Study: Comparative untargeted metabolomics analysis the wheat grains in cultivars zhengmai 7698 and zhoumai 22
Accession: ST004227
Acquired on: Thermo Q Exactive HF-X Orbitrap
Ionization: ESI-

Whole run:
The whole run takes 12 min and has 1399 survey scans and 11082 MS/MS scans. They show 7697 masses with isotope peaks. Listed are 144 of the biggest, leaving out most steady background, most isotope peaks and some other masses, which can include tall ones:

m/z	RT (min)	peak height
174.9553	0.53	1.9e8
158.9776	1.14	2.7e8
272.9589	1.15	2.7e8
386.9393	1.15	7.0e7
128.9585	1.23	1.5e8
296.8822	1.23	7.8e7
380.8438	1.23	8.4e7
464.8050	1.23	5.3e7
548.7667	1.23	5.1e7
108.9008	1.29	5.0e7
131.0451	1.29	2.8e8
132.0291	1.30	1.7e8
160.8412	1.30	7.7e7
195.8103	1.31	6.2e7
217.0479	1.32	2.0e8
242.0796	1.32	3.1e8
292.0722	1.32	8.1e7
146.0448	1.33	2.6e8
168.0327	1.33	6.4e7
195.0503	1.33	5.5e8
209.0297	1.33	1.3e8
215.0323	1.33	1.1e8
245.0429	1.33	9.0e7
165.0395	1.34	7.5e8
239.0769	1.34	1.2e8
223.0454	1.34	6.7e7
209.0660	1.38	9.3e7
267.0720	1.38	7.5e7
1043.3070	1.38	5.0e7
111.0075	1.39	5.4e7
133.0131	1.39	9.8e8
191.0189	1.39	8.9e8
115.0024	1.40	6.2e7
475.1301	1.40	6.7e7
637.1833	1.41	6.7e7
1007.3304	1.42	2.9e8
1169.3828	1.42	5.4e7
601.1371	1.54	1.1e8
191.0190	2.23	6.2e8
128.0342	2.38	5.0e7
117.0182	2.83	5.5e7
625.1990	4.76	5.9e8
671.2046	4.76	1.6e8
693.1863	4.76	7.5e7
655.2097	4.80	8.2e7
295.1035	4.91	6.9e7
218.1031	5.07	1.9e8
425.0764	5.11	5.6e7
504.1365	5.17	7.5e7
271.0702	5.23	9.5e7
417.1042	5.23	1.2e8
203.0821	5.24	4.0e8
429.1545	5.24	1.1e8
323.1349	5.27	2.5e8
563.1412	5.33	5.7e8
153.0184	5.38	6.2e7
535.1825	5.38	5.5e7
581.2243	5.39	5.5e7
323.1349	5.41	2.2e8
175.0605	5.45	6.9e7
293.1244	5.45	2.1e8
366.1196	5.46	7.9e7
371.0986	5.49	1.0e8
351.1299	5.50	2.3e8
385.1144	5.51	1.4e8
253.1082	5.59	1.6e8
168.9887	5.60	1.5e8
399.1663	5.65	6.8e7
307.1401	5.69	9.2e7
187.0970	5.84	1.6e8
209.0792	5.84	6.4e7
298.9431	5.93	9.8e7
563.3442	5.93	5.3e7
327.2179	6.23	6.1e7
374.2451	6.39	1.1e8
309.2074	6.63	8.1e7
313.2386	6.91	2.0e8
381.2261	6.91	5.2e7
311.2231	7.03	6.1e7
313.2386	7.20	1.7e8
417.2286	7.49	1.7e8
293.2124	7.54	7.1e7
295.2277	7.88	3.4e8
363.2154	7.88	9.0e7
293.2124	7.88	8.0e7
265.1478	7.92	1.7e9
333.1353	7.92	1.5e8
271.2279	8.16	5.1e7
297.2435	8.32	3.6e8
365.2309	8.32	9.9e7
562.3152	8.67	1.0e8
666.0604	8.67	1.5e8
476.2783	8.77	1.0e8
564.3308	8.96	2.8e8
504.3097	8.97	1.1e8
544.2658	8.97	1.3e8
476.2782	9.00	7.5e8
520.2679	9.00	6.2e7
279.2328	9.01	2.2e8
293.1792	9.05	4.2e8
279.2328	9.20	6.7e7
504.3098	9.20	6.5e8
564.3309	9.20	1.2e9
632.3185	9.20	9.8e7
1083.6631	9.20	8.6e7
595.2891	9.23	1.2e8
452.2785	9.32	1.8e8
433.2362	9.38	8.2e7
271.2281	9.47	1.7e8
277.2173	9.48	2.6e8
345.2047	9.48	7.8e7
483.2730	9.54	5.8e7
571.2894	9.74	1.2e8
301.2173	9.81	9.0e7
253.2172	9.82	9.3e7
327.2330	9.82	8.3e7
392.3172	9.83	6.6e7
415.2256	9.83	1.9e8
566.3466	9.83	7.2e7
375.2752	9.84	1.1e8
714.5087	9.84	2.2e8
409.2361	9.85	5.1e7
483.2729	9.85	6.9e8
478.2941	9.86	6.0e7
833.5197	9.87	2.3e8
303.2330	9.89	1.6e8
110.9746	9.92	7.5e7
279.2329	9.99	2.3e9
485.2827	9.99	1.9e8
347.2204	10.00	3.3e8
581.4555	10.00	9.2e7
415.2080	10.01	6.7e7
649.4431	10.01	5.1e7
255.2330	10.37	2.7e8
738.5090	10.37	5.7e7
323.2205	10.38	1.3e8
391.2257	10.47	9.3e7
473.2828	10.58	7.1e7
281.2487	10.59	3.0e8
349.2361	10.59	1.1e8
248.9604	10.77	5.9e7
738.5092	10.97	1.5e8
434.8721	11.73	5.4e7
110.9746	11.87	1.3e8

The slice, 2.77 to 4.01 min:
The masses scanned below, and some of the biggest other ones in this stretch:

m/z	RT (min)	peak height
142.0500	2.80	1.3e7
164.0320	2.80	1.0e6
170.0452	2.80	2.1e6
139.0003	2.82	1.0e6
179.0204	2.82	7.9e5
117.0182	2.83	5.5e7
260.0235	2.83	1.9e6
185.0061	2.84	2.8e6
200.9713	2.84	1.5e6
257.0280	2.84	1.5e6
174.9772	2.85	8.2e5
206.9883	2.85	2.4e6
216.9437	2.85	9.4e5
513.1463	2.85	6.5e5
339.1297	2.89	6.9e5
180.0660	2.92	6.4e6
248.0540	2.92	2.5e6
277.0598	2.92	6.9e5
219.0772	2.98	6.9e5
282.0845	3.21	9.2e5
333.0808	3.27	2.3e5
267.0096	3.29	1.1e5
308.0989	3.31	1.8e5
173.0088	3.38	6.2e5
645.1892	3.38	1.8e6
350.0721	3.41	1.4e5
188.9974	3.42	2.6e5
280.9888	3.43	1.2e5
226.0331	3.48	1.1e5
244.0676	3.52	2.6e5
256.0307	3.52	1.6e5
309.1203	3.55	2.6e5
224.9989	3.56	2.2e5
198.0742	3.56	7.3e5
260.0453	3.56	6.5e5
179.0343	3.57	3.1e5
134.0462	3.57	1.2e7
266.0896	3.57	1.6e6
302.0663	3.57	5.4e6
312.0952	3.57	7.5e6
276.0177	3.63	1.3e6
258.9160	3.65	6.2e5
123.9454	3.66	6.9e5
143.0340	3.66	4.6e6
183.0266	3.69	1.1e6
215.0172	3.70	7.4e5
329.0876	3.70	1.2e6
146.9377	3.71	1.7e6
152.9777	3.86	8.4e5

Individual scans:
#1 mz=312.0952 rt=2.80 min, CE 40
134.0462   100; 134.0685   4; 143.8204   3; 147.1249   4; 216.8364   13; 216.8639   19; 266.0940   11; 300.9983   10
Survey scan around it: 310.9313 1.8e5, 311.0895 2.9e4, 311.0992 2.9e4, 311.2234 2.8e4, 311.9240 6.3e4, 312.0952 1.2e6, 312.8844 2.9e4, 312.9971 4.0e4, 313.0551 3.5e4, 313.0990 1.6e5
The ion is C11H14N5O6-.
Fragment ions:
- 134.0462 C5H4N5-

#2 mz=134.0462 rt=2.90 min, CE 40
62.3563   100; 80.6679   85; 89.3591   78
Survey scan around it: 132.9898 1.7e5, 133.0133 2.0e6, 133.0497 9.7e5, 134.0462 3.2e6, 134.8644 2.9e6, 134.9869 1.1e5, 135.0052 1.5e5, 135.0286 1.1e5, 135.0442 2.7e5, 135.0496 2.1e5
Appears at about the same time as scan 1, which has this ion among its fragments, so it may be a piece broken off in the ion source. From this scan alone: Best ion formula, uncertain: C4H8NO4-. Possibly formed in the source. Some main peaks are unassigned, so the spectrum may be mixed.

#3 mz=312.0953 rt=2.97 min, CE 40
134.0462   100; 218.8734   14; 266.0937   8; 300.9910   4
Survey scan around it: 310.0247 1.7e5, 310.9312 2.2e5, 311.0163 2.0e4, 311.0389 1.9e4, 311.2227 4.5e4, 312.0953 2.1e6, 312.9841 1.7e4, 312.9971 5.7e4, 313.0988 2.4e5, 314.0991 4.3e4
The ion is C11H14N5O6-.
Fragment ions:
- 134.0462 C5H4N5-

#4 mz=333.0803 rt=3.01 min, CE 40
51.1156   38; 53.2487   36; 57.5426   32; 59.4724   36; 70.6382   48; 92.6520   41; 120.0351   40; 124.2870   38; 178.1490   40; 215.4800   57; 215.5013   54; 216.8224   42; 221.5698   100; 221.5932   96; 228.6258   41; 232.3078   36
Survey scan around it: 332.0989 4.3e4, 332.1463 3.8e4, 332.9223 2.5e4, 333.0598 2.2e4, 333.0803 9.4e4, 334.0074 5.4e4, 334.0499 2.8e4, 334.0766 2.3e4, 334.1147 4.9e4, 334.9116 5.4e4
Best ion formula, uncertain: C11H18NaO10-. This ion alone may not settle the call. Some main peaks are unassigned, so the spectrum may be mixed.

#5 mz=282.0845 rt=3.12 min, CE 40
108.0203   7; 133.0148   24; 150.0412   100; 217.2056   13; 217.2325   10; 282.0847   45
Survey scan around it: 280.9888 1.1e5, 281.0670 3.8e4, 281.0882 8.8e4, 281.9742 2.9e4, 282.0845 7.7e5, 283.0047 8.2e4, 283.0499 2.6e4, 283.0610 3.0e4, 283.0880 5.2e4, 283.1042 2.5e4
[M-H]- of Guanosine (C10H13N5O5); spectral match. N=c1nc(O)c2ncn(C3OC(CO)C(O)C3O)c2[nH]1. (Purine nucleosides).
Fragment ions:
- 282.0847 C10H12N5O5- precursor
- 150.0412 C5H4N5O- (*n1cnc2c(O)nc(=N)[nH]c21)
- 108.0203 C4H2N3O-

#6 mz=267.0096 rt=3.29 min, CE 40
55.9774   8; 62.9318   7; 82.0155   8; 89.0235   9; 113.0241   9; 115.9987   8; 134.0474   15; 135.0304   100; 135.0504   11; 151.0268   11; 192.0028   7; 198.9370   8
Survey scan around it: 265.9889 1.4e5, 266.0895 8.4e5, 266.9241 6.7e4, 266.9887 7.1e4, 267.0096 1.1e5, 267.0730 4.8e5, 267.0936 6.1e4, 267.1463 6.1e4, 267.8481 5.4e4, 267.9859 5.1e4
Unknown. The spectrum may be mixed.

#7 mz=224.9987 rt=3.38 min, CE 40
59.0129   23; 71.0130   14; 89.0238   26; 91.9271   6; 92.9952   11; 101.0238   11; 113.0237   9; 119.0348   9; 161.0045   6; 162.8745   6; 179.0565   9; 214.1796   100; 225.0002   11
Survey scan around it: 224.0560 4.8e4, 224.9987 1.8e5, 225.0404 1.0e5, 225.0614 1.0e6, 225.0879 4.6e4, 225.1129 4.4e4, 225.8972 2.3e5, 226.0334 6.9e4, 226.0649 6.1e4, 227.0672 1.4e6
Not annotated. The spectrum may be mixed.

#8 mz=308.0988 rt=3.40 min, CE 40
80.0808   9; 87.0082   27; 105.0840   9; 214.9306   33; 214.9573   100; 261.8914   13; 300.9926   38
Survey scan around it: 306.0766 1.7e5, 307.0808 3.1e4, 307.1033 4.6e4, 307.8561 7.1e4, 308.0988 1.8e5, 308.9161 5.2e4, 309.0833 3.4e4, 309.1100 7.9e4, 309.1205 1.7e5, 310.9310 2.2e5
Best ion formula, uncertain: C11H18NO9-. A better scan would help confirm this. Some main peaks are unassigned, so the spectrum may be mixed.

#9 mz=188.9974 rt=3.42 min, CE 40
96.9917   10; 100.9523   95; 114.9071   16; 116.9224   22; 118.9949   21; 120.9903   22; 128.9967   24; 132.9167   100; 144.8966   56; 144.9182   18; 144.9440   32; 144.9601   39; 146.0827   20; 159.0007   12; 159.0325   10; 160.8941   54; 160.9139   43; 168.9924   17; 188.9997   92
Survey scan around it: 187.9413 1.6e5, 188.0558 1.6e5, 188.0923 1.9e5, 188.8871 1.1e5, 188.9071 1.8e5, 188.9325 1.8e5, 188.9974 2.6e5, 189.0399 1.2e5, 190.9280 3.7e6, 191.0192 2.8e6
Reads as inorganic or metal-containing ion. The spectrum may be mixed.

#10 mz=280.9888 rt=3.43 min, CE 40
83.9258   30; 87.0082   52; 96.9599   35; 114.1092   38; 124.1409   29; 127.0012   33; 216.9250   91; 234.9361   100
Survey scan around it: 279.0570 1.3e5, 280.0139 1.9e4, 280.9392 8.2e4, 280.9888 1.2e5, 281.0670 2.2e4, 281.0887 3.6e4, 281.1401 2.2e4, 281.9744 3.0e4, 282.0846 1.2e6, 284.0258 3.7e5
Reads as inorganic or metal-containing ion. A better scan would help confirm this. The spectrum may be mixed.

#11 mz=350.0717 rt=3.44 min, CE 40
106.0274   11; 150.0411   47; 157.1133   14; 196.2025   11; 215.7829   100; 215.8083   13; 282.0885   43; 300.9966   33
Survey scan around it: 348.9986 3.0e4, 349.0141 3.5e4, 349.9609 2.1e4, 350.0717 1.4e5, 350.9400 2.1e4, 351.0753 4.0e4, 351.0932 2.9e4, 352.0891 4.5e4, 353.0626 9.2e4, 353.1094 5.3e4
Best ion formula, uncertain: C11H13N5NaO7-. This ion alone may not settle the call. Some main peaks are unassigned, so the spectrum may be mixed.

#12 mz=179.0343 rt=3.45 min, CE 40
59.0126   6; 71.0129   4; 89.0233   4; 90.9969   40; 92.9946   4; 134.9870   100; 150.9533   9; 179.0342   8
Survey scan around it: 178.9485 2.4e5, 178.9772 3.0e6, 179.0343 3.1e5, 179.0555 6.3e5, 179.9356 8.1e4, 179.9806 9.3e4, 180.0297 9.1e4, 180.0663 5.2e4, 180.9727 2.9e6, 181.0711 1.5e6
Best ion formula, uncertain: C9H7O4-. This ion alone may not settle the call. Some main peaks are unassigned, so the spectrum may be mixed. The spectrum may be mixed.

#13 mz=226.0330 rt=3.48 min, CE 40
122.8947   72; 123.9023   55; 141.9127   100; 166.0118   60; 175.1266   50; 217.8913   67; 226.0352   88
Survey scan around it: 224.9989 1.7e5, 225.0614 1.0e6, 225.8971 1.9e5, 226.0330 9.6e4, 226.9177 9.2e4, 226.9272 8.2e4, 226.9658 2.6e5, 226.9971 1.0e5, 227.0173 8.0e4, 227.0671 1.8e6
Reads as inorganic or metal-containing ion. The spectrum may be mixed.

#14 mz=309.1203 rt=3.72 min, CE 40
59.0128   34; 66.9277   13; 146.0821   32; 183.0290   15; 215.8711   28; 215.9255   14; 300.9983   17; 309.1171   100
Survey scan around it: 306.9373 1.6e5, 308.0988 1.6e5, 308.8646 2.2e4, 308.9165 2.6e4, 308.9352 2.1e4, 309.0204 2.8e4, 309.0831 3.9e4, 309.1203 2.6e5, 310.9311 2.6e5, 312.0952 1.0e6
Best ion formula, uncertain: C12H21O9-. A better scan would help confirm this.

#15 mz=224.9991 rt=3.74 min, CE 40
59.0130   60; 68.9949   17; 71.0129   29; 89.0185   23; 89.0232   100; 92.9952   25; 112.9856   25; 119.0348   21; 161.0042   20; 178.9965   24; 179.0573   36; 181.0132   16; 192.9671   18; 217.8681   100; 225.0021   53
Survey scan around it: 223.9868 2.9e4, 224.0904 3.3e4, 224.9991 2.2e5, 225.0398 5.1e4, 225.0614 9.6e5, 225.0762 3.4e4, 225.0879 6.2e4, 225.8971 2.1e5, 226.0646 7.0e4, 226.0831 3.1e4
No annotation. The spectrum may be mixed.

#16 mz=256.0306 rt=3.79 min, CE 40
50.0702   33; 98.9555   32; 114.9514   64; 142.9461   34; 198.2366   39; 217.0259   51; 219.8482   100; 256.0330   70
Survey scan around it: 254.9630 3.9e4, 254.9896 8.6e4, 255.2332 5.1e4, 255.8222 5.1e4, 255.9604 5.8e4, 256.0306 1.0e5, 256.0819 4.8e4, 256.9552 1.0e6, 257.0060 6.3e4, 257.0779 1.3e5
Reads as inorganic or metal-containing ion. The spectrum may be mixed.

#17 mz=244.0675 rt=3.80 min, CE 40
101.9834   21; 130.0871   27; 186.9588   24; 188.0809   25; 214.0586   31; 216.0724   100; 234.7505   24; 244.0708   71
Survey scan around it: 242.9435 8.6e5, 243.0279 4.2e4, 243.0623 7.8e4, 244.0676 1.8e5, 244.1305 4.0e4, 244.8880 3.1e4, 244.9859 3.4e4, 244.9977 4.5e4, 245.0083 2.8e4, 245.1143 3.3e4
Losses from the precursor: CO to 216.0724.

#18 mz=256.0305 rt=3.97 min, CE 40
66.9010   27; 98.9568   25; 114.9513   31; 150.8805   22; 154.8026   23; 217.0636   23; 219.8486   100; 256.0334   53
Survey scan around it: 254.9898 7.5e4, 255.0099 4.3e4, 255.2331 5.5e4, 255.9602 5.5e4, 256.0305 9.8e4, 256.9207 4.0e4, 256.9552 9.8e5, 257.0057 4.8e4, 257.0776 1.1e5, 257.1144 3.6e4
Reads as inorganic or metal-containing ion. The spectrum may be mixed.

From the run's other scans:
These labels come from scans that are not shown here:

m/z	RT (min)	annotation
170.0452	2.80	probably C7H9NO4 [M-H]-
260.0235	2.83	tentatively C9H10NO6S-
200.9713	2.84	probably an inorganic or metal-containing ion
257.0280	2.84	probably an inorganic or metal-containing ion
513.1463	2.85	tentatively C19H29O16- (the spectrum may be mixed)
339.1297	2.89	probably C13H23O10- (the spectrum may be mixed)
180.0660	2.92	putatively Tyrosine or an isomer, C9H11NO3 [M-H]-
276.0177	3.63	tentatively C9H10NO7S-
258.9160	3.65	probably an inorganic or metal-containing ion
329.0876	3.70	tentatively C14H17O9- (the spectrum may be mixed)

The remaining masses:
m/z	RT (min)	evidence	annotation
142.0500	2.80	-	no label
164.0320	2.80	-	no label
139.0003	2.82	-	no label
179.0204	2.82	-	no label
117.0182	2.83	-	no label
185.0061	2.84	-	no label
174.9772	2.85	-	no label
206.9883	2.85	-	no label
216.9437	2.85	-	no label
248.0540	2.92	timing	probably [M-H+HCOONa]- of the molecule that gives 180.0660 (putatively Tyrosine or an isomer)
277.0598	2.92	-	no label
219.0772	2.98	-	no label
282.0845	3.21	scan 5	putatively Guanosine, C10H13N5O5 [M-H]-
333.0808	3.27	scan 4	tentatively C11H18NaO10- (the spectrum may be mixed)
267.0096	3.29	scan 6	no label
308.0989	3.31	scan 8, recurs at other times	tentatively C11H18NO9- (the spectrum may be mixed) (perhaps background, or a peak's tail)
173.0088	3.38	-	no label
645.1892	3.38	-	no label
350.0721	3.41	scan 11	tentatively C11H13N5NaO7- (the spectrum may be mixed)
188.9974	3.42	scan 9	probably an inorganic or metal-containing ion
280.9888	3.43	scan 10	probably an inorganic or metal-containing ion
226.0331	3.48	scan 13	probably an inorganic or metal-containing ion
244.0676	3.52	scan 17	no label
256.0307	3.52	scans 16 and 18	probably an inorganic or metal-containing ion
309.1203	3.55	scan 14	tentatively C12H21O9-
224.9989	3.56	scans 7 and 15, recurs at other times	no label (perhaps background, or a peak's tail)
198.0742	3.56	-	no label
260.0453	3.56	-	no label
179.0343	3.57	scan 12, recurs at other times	tentatively C9H7O4- (the spectrum may be mixed) (perhaps background, or a peak's tail)
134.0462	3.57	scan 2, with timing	C4H8NO4-, probably an in-source fragment of the molecule that gives 312.0952 (C10H13N5O4)
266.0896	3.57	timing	probably [M-H]- of the molecule that gives 312.0952 (C10H13N5O4)
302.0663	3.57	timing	probably [M+Cl]- of the molecule that gives 312.0952 (C10H13N5O4)
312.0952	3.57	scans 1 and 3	C11H14N5O6-, which with 266.0896, 302.0663 and 134.0462 fits [M+HCOO]- of C10H13N5O4
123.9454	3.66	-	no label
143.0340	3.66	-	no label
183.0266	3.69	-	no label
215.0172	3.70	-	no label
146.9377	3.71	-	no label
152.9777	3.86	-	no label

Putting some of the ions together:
- At 2.92 min, 2 masses probably come from one molecule, putatively Tyrosine or an isomer (C9H11NO3): 180.0660 [M-H]- and 248.0540 [M-H+HCOONa]-.
- At 3.57 min, 4 masses probably come from one molecule, C10H13N5O4: 312.0952 [M+HCOO]-, 266.0896 [M-H]-, 302.0663 [M+Cl]- and 134.0462 fragment.